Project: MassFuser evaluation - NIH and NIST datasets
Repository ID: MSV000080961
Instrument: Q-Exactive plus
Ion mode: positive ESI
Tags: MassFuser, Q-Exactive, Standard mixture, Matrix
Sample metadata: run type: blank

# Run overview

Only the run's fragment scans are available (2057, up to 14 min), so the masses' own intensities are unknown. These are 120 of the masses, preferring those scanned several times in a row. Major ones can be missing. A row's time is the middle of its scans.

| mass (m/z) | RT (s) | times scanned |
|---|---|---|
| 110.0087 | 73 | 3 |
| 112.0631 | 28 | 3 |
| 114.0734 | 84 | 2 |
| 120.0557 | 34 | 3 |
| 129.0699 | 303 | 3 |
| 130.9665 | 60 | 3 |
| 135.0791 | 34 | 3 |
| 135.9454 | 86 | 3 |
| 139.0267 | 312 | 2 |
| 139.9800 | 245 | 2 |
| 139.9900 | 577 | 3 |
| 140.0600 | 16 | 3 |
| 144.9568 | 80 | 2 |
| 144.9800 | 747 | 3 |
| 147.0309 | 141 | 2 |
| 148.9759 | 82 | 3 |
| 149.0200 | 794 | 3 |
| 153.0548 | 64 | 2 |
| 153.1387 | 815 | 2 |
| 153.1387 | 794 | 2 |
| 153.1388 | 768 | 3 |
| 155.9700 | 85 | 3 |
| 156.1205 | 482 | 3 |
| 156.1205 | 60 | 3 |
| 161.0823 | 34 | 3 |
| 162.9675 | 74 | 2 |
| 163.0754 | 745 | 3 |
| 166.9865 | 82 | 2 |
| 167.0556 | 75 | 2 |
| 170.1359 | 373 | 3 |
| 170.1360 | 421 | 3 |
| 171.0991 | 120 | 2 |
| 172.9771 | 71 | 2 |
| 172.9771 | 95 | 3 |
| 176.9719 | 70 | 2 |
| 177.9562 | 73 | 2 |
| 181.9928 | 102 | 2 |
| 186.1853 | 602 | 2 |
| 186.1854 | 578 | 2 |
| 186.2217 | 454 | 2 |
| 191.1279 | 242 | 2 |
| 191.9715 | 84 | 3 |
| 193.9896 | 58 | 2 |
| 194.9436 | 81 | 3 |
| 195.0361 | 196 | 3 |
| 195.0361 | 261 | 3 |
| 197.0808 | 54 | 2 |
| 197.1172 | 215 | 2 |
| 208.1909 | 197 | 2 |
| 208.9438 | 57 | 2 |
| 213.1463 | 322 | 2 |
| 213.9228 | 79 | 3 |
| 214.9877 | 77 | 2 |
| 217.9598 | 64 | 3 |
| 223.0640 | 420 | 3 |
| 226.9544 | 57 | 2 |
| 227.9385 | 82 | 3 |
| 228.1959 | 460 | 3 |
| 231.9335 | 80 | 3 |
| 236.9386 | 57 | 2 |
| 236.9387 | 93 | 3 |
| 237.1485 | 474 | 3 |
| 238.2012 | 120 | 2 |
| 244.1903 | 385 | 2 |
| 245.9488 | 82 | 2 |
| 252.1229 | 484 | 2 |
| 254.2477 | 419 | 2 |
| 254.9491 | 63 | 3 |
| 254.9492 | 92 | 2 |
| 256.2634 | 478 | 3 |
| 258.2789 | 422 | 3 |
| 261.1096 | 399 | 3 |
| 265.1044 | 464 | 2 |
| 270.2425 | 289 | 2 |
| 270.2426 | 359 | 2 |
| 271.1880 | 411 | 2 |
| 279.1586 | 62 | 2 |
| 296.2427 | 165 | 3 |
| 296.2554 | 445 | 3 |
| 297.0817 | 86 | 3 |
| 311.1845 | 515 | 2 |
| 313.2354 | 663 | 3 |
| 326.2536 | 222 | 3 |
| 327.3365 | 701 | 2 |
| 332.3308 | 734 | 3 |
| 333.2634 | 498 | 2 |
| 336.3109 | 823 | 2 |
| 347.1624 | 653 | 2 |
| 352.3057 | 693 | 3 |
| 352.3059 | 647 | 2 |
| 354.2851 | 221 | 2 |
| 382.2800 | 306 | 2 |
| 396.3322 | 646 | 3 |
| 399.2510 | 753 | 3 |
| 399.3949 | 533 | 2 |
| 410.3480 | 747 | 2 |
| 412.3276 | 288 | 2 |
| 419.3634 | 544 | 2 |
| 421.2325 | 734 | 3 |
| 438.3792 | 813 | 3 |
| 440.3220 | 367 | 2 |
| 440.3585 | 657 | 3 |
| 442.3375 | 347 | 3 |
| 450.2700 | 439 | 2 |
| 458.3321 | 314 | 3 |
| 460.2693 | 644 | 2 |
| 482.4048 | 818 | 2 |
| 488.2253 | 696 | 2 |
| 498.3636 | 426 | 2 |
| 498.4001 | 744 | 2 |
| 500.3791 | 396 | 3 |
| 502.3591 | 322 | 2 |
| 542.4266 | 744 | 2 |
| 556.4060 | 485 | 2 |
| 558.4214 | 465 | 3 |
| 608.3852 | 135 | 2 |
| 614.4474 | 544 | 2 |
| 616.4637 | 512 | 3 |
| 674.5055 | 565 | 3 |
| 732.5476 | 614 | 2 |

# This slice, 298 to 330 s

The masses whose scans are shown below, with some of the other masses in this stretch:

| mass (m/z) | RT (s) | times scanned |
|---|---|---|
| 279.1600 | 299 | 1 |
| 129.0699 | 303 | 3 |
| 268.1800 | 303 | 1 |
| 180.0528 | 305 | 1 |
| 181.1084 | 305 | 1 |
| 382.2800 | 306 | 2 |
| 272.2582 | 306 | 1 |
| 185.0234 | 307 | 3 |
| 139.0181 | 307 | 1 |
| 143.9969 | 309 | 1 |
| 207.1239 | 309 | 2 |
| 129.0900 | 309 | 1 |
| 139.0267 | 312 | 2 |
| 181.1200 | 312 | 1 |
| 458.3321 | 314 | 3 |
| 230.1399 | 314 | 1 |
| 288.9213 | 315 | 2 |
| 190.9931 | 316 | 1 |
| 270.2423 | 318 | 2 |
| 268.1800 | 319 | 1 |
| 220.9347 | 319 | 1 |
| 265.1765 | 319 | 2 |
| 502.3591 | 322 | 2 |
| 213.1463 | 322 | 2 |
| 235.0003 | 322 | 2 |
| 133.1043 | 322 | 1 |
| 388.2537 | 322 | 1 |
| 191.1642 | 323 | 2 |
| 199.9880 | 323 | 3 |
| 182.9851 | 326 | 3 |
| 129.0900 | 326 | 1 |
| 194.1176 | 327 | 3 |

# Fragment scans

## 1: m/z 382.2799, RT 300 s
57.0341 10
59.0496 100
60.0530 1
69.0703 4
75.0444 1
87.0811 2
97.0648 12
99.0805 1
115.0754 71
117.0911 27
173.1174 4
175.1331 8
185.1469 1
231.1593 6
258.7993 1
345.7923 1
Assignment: Likely formula C18H36O7 ([M+NH4]+, ion C18H40NO7+). (p = 0.98). Likely class: Organooxygen compounds.
Annotated peaks: 57.0341 C3H5O+ | 59.0496 C3H7O+ | 69.0703 C5H9+ | 97.0648 C6H9O+ | 115.0754 C6H11O2+ | 117.0911 C6H13O2+ | 173.1174 C9H17O3+ | 175.1331 C9H19O3+

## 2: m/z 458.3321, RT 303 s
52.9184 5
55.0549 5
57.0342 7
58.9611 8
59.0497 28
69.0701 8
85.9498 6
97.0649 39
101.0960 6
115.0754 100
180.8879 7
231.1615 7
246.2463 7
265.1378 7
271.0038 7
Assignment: No annotation.

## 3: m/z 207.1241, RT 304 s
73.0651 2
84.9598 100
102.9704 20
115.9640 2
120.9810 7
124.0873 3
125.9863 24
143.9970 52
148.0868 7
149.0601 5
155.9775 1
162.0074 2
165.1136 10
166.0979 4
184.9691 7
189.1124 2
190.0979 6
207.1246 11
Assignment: Best ion formula, uncertain: C10H15N4O+. The call may need more than this one scan. Much of the strong signal is not assigned to this ion.

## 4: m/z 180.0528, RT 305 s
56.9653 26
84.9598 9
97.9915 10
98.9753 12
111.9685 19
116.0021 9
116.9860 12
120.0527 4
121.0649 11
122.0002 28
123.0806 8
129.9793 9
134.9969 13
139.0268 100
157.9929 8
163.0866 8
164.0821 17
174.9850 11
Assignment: Probably not a sample metabolite as such: calcium adduct ion, CaC2H12N4O3+. (p = 0.64)

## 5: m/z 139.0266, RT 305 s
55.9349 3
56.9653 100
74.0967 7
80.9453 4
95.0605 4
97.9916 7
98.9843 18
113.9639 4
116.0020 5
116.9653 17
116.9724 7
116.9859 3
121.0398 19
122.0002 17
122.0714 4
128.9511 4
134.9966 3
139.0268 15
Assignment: Precursor loses NH3 to 122.0002.

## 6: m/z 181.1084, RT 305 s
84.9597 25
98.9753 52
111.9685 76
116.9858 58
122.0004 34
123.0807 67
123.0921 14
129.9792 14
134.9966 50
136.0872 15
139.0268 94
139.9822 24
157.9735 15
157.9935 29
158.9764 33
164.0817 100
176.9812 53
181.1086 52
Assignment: Best ion formula, uncertain: C8H13N4O+. The call may need more than this one scan. Much of the strong signal is not assigned to this ion.

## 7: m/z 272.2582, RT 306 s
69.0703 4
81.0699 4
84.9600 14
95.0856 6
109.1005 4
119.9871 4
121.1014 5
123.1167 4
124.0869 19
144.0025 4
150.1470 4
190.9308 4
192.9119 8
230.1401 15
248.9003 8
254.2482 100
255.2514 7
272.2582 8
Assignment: Likely formula C16H33NO2 ([M+H]+, ion C16H34NO2+). (p = 0.85).
Annotated peaks: 69.0703 C5H9+ | 81.0699 C6H9+ | 95.0856 C7H11+ | 109.1005 C8H13+ | 121.1014 C9H13+ | 123.1167 C9H15+ | 254.2482 C16H32NO+ | 272.2582 precursor

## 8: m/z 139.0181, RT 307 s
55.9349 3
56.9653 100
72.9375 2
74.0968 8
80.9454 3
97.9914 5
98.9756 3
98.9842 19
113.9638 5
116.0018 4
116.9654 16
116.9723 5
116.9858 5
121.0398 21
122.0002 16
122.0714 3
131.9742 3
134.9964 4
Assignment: Likely inorganic or metal-containing ion. (p = 0.80)

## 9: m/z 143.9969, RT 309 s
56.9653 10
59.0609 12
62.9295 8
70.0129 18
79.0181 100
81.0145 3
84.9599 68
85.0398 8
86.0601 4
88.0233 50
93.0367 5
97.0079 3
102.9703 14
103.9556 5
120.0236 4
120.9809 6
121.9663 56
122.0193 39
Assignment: No confident match or formula.

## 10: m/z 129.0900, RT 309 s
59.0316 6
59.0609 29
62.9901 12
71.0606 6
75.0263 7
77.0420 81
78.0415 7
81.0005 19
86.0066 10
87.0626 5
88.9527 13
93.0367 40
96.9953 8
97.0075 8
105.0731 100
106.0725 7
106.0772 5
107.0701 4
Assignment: Unknown.

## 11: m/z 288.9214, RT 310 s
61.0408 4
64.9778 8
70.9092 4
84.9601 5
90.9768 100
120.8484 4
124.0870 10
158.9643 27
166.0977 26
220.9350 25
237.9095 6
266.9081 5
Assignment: Likely inorganic or metal-containing ion. (p = 0.80)

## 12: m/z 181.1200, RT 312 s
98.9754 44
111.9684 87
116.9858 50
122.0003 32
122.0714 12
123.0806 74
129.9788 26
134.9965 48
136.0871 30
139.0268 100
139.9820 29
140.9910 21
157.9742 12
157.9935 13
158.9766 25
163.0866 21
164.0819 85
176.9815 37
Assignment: No annotation.

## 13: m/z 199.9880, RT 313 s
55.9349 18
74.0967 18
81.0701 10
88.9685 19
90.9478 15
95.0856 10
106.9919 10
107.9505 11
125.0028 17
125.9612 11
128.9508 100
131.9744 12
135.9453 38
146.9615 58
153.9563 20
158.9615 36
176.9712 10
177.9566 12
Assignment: Likely inorganic or metal-containing ion. (p = 0.80)

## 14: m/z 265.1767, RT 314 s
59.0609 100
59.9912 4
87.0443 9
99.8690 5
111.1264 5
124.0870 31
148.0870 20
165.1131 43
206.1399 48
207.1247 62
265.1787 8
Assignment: No confident match or formula.

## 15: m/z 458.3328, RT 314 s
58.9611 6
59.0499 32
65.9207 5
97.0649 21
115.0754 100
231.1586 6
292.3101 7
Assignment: Unknown.

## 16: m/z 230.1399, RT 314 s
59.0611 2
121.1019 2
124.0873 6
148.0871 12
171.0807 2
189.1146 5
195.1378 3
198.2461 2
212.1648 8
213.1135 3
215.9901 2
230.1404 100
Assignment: Best ion formula, uncertain: C12H16N5+. The call may need more than this one scan. (p = 0.84).
Annotated peaks: 59.0611 C2H7N2+ | 121.1019 C9H13+ | 124.0873 C6H10N3+ | 148.0871 C8H10N3+ | 189.1146 C10H13N4+ | 213.1135 C12H13N4+ | 230.1404 precursor

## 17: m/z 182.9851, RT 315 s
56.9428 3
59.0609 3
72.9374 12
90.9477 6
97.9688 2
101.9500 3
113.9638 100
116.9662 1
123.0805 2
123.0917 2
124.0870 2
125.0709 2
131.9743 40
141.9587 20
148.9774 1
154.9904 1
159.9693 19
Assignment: Likely inorganic or metal-containing ion. (p = 0.80)

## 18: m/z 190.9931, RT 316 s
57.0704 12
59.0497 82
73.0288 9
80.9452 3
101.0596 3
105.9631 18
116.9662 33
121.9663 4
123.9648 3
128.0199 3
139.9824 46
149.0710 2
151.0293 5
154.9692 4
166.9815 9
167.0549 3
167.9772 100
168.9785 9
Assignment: Likely inorganic or metal-containing ion. (p = 0.80)

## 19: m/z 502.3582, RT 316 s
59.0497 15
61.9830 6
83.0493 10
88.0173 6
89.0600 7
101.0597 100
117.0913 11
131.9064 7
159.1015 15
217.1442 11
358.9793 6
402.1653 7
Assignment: Best ion formula, uncertain: C23H52NO10+. (p = 0.72).
Annotated peaks: 59.0497 C3H7O+ | 83.0493 C5H7O+ | 89.0600 C4H9O2+ | 101.0597 C5H9O2+ | 117.0913 C6H13O2+ | 159.1015 C8H15O3+ | 217.1442 C11H21O4+

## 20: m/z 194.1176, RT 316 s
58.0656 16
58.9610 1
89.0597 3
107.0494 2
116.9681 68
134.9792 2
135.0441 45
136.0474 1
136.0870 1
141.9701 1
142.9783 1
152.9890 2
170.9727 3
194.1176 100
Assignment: Ion formula C11H16NO2+; adduct and structure open.

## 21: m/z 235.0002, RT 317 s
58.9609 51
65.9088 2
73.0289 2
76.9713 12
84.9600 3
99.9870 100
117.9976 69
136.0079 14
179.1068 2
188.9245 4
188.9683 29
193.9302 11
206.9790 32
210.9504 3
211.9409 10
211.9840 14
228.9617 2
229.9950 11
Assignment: Likely inorganic or metal-containing ion. (p = 0.80)

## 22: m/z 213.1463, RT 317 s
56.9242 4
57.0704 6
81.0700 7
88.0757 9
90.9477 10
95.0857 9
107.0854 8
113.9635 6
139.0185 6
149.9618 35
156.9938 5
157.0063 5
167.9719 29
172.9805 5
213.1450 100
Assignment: Ion formula C10H22NaO3+; adduct and structure open. This ion alone may not settle the call.

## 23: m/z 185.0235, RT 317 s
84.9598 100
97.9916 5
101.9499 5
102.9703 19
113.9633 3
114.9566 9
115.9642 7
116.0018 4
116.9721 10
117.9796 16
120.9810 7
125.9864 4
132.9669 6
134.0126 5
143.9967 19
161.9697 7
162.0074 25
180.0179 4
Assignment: Probably not a sample metabolite as such: calcium adduct ion, CaC5H9N2O3+. (p = 0.93)

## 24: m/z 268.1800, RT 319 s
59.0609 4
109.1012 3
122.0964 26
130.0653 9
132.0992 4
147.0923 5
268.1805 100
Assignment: Likely formula C17H21N3 ([M+H]+, ion C17H22N3+). (p = 0.93). Likely class: Benzene and substituted derivatives.
Annotated peaks: 59.0609 C2H7N2+ | 109.1012 C8H13+ | 122.0964 C8H12N+ | 130.0653 C9H8N+ | 147.0923 C9H11N2+ | 268.1805 precursor

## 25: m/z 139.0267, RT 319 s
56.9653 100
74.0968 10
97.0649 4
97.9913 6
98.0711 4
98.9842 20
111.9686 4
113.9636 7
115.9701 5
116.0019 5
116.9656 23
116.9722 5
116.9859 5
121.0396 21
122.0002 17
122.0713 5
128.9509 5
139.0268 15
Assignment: Precursor loses NH3 to 122.0002.

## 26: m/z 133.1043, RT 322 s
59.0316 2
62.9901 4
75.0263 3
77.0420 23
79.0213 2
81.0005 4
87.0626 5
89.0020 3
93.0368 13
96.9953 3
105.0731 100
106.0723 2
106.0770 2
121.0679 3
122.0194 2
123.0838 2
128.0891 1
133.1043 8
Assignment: Likely formula C7H16S ([M+H]+, ion C7H17S+). (p = 0.83). Likely class: Thiols.
Chance of each structure for C7H16S [M+H]+: 26% Heptane-1-thiol, CCCCCCCS | 74% other
Annotated peaks: 77.0420 C3H9S+ | 105.0731 C5H13S+ | 133.1043 precursor

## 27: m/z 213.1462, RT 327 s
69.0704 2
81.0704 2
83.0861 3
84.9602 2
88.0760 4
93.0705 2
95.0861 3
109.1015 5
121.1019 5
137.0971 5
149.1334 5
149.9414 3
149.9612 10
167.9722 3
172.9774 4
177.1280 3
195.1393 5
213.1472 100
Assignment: Ion formula C10H22NaO3+; adduct and structure open. This ion alone may not settle the call.

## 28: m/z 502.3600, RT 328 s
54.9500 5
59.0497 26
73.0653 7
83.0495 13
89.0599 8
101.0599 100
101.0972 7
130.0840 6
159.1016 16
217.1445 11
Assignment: Best ion formula, uncertain: C23H52NO10+. (p = 0.72).
Annotated peaks: 59.0497 C3H7O+ | 73.0653 C4H9O+ | 83.0495 C5H7O+ | 89.0599 C4H9O2+ | 101.0599 C5H9O2+ | 159.1016 C8H15O3+ | 217.1445 C11H21O4+

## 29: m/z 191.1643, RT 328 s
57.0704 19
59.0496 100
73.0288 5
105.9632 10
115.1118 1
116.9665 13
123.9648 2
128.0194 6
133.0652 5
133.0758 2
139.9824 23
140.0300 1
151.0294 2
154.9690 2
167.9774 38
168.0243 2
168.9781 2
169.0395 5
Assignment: Likely formula C10H22O3 ([M+H]+, ion C10H23O3+). (p = 0.98). Likely class: Organooxygen compounds.
Chance of each structure for C10H22O3 [M+H]+: 21% 1-(1-butoxypropan-2-yloxy)propan-2-ol, CCCCOCC(C)OCC(C)O | 5% 3-(3-butoxypropoxy)propan-1-ol, CCCCOCCCOCCCO (in silico) | 4% 2-(2-butoxypropoxy)propan-1-ol, CCCCOC(C)COC(C)CO | 70% other
Annotated peaks: 57.0704 C4H9+ | 59.0496 C3H7O+ | 73.0288 C3H5O2+

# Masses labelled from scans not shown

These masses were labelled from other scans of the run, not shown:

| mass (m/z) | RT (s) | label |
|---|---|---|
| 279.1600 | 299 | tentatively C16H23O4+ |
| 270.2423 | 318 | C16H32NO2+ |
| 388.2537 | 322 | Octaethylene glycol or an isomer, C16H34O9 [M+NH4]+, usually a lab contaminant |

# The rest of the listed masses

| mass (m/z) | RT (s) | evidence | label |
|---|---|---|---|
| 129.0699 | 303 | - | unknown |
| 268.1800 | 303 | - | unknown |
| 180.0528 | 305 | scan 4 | probably a calcium adduct ion |
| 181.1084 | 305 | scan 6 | tentatively C8H13N4O+ (the spectrum may be mixed) |
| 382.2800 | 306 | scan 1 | probably C18H36O7 [M+NH4]+ |
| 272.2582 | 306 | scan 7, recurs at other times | probably C16H33NO2 [M+H]+ (perhaps background, or a peak's tail) |
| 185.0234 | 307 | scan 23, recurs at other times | probably a calcium adduct ion (perhaps background, or a peak's tail) |
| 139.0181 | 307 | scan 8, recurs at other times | probably an inorganic or metal-containing ion (perhaps background, or a peak's tail) |
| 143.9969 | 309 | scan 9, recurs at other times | unknown (perhaps background, or a peak's tail) |
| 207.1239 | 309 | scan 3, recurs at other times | tentatively C10H15N4O+ (the spectrum may be mixed) (perhaps background, or a peak's tail) |
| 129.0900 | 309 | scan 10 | unknown |
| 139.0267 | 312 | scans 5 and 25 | unknown |
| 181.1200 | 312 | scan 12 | unknown |
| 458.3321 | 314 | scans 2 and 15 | unknown |
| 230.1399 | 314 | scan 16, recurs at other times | tentatively C12H16N5+ (perhaps background, or a peak's tail) |
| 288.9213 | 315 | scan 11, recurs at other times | probably an inorganic or metal-containing ion (perhaps background, or a peak's tail) |
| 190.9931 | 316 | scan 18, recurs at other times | probably an inorganic or metal-containing ion (perhaps background, or a peak's tail) |
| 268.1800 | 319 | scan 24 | probably C17H21N3 [M+H]+ |
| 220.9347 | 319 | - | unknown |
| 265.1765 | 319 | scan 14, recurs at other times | unknown (perhaps background, or a peak's tail) |
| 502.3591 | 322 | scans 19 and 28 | tentatively C23H52NO10+ |
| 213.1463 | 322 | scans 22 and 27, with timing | probably [M+Na]+ of the molecule that gives 191.1642 (C10H22O3) |
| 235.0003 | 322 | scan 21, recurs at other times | probably an inorganic or metal-containing ion (perhaps background, or a peak's tail) |
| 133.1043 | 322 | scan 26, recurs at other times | probably C7H16S [M+H]+ (perhaps background, or a peak's tail) |
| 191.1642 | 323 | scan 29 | probably C10H22O3 [M+H]+ |
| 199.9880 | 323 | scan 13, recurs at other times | probably an inorganic or metal-containing ion (perhaps background, or a peak's tail) |
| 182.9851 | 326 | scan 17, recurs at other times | probably an inorganic or metal-containing ion (perhaps background, or a peak's tail) |
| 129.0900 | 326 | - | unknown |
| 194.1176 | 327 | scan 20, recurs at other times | probably C11H16NO2+ (perhaps background, or a peak's tail) |

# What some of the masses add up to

- At 323 s, 2 masses probably come from one molecule, C10H22O3: 191.1642 [M+H]+ and 213.1463 [M+Na]+.